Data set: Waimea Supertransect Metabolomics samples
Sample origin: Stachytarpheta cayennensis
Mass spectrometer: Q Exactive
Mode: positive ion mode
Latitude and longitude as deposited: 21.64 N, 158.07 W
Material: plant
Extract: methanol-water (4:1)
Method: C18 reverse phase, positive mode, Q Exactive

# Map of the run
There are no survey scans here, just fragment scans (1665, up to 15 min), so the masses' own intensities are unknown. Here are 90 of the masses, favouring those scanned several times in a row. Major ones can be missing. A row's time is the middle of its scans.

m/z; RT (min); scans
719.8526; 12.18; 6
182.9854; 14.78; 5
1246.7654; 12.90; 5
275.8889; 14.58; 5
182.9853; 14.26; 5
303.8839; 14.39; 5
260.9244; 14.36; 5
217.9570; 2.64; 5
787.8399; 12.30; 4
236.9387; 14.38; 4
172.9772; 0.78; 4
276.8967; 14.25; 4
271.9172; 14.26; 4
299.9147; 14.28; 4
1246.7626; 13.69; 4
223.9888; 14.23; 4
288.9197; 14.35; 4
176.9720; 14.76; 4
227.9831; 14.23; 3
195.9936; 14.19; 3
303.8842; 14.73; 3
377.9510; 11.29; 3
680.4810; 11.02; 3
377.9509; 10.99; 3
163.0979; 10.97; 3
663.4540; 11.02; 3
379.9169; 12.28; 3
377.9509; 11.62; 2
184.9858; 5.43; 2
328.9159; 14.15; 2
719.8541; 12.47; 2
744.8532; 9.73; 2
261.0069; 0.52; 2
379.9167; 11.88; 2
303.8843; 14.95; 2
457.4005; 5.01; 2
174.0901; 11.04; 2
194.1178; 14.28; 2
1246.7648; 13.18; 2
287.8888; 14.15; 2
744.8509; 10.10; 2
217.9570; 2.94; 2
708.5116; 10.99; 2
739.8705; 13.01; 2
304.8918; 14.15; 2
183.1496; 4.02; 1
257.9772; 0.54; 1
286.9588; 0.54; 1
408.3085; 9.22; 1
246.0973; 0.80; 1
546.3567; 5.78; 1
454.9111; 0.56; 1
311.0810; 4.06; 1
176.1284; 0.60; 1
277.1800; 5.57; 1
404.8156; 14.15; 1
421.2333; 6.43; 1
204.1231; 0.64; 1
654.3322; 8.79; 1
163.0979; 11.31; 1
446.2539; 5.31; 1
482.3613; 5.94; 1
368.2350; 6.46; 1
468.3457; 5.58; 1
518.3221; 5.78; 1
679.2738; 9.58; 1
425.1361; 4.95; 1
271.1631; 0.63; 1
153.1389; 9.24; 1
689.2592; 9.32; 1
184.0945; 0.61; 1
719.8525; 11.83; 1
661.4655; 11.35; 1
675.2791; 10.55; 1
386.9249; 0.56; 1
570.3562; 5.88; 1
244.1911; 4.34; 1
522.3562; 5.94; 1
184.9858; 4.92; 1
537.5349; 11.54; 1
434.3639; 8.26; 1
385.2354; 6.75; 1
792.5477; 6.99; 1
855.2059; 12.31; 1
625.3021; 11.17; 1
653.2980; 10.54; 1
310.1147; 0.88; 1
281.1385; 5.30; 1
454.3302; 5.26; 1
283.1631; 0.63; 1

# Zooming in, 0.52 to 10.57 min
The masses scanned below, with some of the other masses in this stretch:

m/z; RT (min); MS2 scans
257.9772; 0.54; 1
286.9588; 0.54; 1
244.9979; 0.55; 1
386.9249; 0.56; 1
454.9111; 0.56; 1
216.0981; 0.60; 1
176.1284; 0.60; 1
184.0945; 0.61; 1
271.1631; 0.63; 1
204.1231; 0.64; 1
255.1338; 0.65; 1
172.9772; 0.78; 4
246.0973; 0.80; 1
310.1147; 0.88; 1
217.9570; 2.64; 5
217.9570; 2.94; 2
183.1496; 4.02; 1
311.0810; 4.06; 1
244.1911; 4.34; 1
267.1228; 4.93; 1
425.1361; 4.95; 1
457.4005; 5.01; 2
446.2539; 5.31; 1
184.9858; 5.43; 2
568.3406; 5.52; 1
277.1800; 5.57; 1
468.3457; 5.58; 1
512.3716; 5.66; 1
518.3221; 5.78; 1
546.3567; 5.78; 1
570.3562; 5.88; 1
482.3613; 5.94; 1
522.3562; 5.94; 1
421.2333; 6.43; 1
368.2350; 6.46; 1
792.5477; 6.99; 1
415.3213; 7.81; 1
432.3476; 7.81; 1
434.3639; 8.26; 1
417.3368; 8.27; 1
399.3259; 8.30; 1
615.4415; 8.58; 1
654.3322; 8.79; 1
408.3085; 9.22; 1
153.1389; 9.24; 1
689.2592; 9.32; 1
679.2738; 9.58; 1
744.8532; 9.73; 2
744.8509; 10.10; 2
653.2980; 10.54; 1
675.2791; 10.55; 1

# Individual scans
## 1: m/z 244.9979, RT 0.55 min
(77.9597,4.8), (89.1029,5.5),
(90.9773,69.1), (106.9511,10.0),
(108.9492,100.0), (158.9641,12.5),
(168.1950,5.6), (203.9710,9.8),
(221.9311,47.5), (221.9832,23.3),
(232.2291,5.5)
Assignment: Likely inorganic or metal-containing ion. Confidence 0.80.

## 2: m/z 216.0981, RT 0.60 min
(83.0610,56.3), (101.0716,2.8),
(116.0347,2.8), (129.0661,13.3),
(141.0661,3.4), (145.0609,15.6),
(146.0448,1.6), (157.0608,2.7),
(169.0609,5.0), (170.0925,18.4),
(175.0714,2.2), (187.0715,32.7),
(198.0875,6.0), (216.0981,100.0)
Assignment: Ion C8H14N3O4+, likely [M+H]+ of C8H13N3O4; structure open. Confidence 1.00. Class: Carboxylic acids and derivatives.
Chance of each structure for C8H13N3O4 [M+H]+: CC1=NC(C(=O)NC(CO)C(=O)O)CN1 (in silico) 19%; something else 81%
Fragment ions: 83.0610: C4H7N2+; 101.0716: C4H9N2O+; 116.0347: C4H6NO3+; 129.0661: C5H9N2O2+ (C3H5NO2 lost); 141.0661: C6H9N2O2+ (C2H5NO2 lost); 145.0609: C5H9N2O3+ (C3H5NO lost); 157.0608: C6H9N2O3+ (C2H5NO lost); 169.0609: C7H9N2O3+ (CH5NO lost); 170.0925: C7H12N3O2+ (CH2O2 lost); 187.0715: C7H11N2O4+ (CH3N lost); 198.0875: C8H12N3O3+ (H2O lost); 216.0981: C8H14N3O4+ (precursor)

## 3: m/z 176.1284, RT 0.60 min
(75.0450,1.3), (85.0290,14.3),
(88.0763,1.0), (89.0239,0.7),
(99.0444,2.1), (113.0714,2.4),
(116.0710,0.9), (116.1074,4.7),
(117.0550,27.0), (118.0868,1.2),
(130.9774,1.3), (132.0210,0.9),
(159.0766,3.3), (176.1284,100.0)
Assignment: The ion is C8H18NO3+. Confidence 1.00.
Chance of each structure for C8H18NO3 [M]+: [(2R)-2-hydroxy-4-methoxy-4-oxobutyl]-trimethylazanium, COC(=O)CC(O)C[N+](C)(C)C 10%; (3-carboxy-2-methoxypropyl)-trimethylazanium, COC(CC(=O)O)C[N+](C)(C)C 3%; something else 87%
Fragment ions: 75.0450: C3H7O2+; 85.0290: C4H5O2+; 99.0444: C5H7O2+; 116.1074: C6H14NO+ (C2H4O2 lost); 117.0550: C5H9O3+ (C3H9N lost); 118.0868: C5H12NO2+ (C3H6O lost); 176.1284: C8H18NO3+ (precursor)

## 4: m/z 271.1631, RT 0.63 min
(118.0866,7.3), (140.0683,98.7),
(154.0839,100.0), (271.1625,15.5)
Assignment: Ion C11H24N2NaO4+, likely [M+Na]+ of C11H24N2O4; structure open. This ion alone may not settle the call. Confidence 0.81.
Fragment ions: 118.0866: C5H12NO2+; 140.0683: C5H11NNaO2+; 154.0839: C6H13NNaO2+; 271.1625: C11H24N2NaO4+ (precursor)

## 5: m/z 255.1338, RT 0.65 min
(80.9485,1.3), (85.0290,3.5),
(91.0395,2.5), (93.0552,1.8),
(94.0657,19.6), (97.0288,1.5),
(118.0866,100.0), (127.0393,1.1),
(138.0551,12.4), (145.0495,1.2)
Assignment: Tentative composition C12H19N2O4+. Confidence 0.66.
Fragment ions: 94.0657: C6H8N+; 118.0866: C5H12NO2+; 138.0551: C7H8NO2+

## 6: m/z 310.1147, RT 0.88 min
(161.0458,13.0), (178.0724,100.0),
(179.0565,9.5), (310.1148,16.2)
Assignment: Likely sangivamycin, NC(=O)c1cn(C2OC(CO)C(O)C2O)c2ncnc(N)c12 or a close isomer (C12H15N5O5, [M+H]+). Confidence 0.78.
Chance of each structure for C12H15N5O5 [M+H]+: sangivamycin, NC(=O)c1cn(C2OC(CO)C(O)C2O)c2ncnc(N)c12 30%; something else 70%
Fragment ions: 179.0565: C7H7N4O2+; 310.1148: C12H16N5O5+ (precursor)

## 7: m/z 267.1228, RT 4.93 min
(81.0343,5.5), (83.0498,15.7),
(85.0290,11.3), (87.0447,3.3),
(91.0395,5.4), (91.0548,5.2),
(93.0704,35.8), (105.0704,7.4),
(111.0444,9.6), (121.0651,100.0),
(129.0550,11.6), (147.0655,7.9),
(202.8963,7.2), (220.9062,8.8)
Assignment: The ion is C14H19O5+. Confidence 1.00.
Chance of each structure for C14H20O6 [M+H-H2O]+: Cc1ccc(C2OC(CO)C(O)C(C(O)CO)O2)cc1 6%; Cc1ccc(C2OCC(O)C(C(O)C(O)CO)O2)cc1 6%; something else 88%
Fragment ions: 81.0343: C5H5O+; 83.0498: C5H7O+; 85.0290: C4H5O2+; 91.0395: C3H7O3+; 91.0548: C7H7+; 93.0704: C7H9+; 105.0704: C8H9+; 111.0444: C6H7O2+; 121.0651: C8H9O+; 129.0550: C6H9O3+; 147.0655: C6H11O4+

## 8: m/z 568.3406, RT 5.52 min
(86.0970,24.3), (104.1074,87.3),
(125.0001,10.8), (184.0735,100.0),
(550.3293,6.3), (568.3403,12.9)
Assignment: Lipid: LPC 22:6 (C30H50NO7P, [M+H]+).
Fragment ions: 86.0970: C5H12N+; 104.1074: C5H14NO+; 125.0001: C2H6O4P+; 184.0735: C5H15NO4P+; 568.3403: C30H51NO7P+ (precursor)

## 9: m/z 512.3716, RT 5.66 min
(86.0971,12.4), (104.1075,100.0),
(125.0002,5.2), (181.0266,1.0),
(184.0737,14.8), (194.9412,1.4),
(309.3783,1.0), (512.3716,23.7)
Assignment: The ion is C25H55NO7P+. Confidence 0.99. Class: Glycerophospholipids.
Fragment ions: 86.0971: C5H12N+; 104.1075: C5H14NO+; 125.0002: C2H6O4P+; 184.0737: C5H15NO4P+; 512.3716: C25H55NO7P+ (precursor)

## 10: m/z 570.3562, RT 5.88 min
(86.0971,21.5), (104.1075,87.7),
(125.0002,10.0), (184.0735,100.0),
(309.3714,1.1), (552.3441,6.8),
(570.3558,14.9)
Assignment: Lipid: LPC 22:5 (C30H52NO7P, [M+H]+).
Fragment ions: 86.0971: C5H12N+; 104.1075: C5H14NO+; 125.0002: C2H6O4P+; 184.0735: C5H15NO4P+; 570.3558: C30H53NO7P+ (precursor)

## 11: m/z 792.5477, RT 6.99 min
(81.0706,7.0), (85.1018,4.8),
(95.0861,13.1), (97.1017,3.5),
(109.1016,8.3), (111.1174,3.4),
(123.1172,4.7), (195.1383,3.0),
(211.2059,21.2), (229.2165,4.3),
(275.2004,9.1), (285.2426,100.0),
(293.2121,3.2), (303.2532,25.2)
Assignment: Unknown.

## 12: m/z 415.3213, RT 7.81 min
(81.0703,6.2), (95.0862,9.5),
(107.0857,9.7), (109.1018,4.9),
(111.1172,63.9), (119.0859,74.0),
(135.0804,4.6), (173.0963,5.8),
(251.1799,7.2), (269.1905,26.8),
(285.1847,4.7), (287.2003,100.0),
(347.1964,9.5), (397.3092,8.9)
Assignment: Ion C27H43O3+, likely [M+H]+ of C27H42O3; structure open. Confidence 0.82. Class: Steroids and steroid derivatives.
Chance of each structure for C27H42O3 [M+H]+: CC(C)CCCC(C)(O)C1C(=O)C=C2C3CCC4CC(=O)CCC4(C)C3CCC21C (in silico) 12%; CC(C)CC=CC(C)C1C(O)CC2C3CC(=O)C4CC(=O)CCC4(C)C3CCC21C (in silico) 8%; something else 80%
Fragment ions: 81.0703: C6H9+; 95.0862: C7H11+; 107.0857: C8H11+; 109.1018: C8H13+; 111.1172: C8H15+; 119.0859: C9H11+; 135.0804: C9H11O+; 173.0963: C12H13O+; 269.1905: C19H25O+

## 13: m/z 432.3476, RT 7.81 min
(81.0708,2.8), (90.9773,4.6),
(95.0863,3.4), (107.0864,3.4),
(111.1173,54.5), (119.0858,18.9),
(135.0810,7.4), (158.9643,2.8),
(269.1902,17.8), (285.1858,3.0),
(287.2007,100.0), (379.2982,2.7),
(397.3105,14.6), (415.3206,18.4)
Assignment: Appears at about the same time as scan 12, and the two masses fit one molecule, C27H42O3, as [M+H]+ there and [M+NH4]+ here. So this ion is probably C27H46NO3+.

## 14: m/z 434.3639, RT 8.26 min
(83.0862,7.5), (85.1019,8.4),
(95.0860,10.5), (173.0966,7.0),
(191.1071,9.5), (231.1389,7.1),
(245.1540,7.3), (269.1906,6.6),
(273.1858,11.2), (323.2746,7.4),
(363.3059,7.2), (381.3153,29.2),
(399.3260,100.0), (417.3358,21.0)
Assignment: Ion C27H48NO3+, likely [M+NH4]+ of C27H44O3; structure open.

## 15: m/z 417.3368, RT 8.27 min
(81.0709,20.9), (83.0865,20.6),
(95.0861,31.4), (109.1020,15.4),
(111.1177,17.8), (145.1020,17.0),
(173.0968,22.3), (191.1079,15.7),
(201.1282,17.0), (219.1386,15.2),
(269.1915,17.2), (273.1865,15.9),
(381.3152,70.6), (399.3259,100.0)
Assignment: Elutes with scan 14, and together they fit one molecule, C27H44O3, as [M+NH4]+ there and [M+H]+ here. That would make the ion C27H45O3+.
Fragment ions: 81.0709: C6H9+; 83.0865: C6H11+; 95.0861: C7H11+; 109.1020: C8H13+; 111.1177: C8H15+; 145.1020: C11H13+; 173.0968: C12H13O+; 191.1079: C12H15O2+; 201.1282: C14H17O+; 219.1386: C14H19O2+; 273.1865: C18H25O2+

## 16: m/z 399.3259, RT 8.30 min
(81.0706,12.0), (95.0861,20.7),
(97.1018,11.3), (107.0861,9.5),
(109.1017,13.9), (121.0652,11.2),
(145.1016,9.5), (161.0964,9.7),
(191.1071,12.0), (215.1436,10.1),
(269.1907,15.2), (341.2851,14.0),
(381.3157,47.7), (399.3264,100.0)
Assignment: Comes out with scan 14, and together they fit one molecule, C27H44O3, as [M+NH4]+ there and [M+H-H2O]+ here. The ion is then C27H43O2+.
Fragment ions: 81.0706: C6H9+; 95.0861: C7H11+; 97.1018: C7H13+; 107.0861: C8H11+; 109.1017: C8H13+; 121.0652: C8H9O+; 145.1016: C11H13+; 161.0964: C11H13O+; 191.1071: C12H15O2+; 215.1436: C15H19O+; 269.1907: C19H25O+; 341.2851: C24H37O+ (C3H6O lost); 381.3157: C27H41O+ (H2O lost); 399.3264: C27H43O2+ (precursor)

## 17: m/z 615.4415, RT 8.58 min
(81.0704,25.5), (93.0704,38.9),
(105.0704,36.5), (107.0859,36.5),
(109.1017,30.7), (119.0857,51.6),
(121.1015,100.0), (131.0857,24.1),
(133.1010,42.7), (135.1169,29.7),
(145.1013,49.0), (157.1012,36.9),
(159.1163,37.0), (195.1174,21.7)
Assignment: The ion is C41H59O4+. Confidence 0.93. Class: Prenol lipids.
Fragment ions: 81.0704: C6H9+; 93.0704: C7H9+; 105.0704: C8H9+; 107.0859: C8H11+; 109.1017: C8H13+; 119.0857: C9H11+; 121.1015: C9H13+; 131.0857: C10H11+; 133.1010: C10H13+; 135.1169: C10H15+; 145.1013: C11H13+; 157.1012: C12H13+; 195.1174: C15H15+

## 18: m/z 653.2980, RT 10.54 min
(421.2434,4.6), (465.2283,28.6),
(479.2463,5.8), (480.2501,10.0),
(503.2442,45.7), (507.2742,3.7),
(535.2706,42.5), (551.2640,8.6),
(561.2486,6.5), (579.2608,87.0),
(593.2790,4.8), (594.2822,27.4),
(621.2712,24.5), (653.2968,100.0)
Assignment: Ion C37H41N4O7+, likely [M+H]+ of C37H40N4O7; structure open. Confidence 0.96. Class: Tetrapyrroles and derivatives.
Chance of each structure for C37H40N4O7 [M+H]+: C=Cc1c(C)c2cc3nc(c4c5nc(cc6[nH]c(cc1[nH]2)c(C)c6CC)C(C)=C5C(=O)OC4(OC)C(=O)OC)C(CCC(=O)OC)C3C 30%; C=Cc1c2[nH]c(c1C)C=C1N=C(C(=C(O)C(=O)OC)C3=NC(=CC4=NC(=C2)C(C)=C4CC)C(C)=C3C(=O)OC)C(CCC(=O)OC)C1C 24%; CCC1=C(C=O)c2cc3[nH]c(cc4nc(c5c6[nH]c(cc1n2)c(C)c6C(=O)C5(OC)C(=O)OC)C(CCC(=O)OC)C4C)c(C)c3CC (in silico) 3%; something else 43%
Fragment ions: 465.2283: C28H33O6+; 480.2501: C27H34N3O5+; 503.2442: C31H35O6+; 579.2608: C34H35N4O5+ (C3H6O2 lost); 593.2790: C35H37N4O5+ (C2H4O2 lost); 653.2968: C37H41N4O7+ (precursor)

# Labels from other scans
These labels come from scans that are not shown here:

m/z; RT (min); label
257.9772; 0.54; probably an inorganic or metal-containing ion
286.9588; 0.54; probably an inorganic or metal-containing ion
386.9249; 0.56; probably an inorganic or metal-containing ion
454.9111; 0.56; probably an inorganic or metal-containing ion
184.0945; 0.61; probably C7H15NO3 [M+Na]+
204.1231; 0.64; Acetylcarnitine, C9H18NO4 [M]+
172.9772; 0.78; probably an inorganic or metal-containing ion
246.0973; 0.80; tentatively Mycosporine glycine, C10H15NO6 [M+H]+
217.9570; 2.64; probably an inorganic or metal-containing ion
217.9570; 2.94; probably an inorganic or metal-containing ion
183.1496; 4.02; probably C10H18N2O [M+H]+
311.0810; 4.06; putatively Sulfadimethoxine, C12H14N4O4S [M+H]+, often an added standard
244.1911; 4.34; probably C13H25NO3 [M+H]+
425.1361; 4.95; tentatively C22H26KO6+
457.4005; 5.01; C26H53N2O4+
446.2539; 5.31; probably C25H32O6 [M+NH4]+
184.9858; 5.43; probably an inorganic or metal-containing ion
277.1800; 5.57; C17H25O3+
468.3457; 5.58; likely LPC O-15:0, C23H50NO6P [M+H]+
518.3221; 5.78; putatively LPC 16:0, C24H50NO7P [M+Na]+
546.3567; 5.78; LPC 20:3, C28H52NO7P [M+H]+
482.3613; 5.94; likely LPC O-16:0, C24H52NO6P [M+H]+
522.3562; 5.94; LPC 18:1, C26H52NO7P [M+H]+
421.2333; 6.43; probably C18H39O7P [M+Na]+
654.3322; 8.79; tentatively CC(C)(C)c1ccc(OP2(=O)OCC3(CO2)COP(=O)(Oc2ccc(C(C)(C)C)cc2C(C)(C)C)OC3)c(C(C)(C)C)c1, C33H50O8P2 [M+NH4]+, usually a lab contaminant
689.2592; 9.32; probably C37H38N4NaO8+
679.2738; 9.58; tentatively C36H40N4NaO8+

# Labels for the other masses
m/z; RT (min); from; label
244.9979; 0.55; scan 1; probably an inorganic or metal-containing ion
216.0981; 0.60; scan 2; probably C8H13N3O4 [M+H]+
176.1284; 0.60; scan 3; C8H18NO3+
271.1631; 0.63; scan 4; probably C11H24N2O4 [M+Na]+
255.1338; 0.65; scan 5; tentatively C12H19N2O4+
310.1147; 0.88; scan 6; likely sangivamycin or an isomer, C12H15N5O5 [M+H]+
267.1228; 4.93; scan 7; C14H19O5+
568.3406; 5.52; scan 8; LPC 22:6, C30H50NO7P [M+H]+
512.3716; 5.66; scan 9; C25H55NO7P+
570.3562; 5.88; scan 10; LPC 22:5, C30H52NO7P [M+H]+
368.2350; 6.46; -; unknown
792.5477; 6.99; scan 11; unknown
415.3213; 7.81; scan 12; probably C27H42O3 [M+H]+
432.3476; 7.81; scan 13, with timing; probably [M+NH4]+ of the molecule that gives 415.3213 (C27H42O3)
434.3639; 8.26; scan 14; probably C27H44O3 [M+NH4]+
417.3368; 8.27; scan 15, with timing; probably [M+H]+ of the molecule that gives 434.3639 (C27H44O3)
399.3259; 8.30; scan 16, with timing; probably [M+H-H2O]+ of the molecule that gives 434.3639 (C27H44O3)
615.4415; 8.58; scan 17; C41H59O4+
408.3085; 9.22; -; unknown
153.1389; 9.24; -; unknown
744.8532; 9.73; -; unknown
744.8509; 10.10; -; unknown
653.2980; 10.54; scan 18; probably C37H40N4O7 [M+H]+
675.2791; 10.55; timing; probably [M+Na]+ of the molecule that gives 653.2980 (C37H40N4O7)

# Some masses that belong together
- At 7.81 min, 2 masses probably come from one molecule, C27H42O3: 415.3213 [M+H]+ and 432.3476 [M+NH4]+.
- At 8.26 min, 3 masses probably come from one molecule, C27H44O3: 434.3639 [M+NH4]+, 417.3368 [M+H]+ and 399.3259 [M+H-H2O]+.
- At 10.54 min, 2 masses probably come from one molecule, C37H40N4O7: 653.2980 [M+H]+ and 675.2791 [M+Na]+.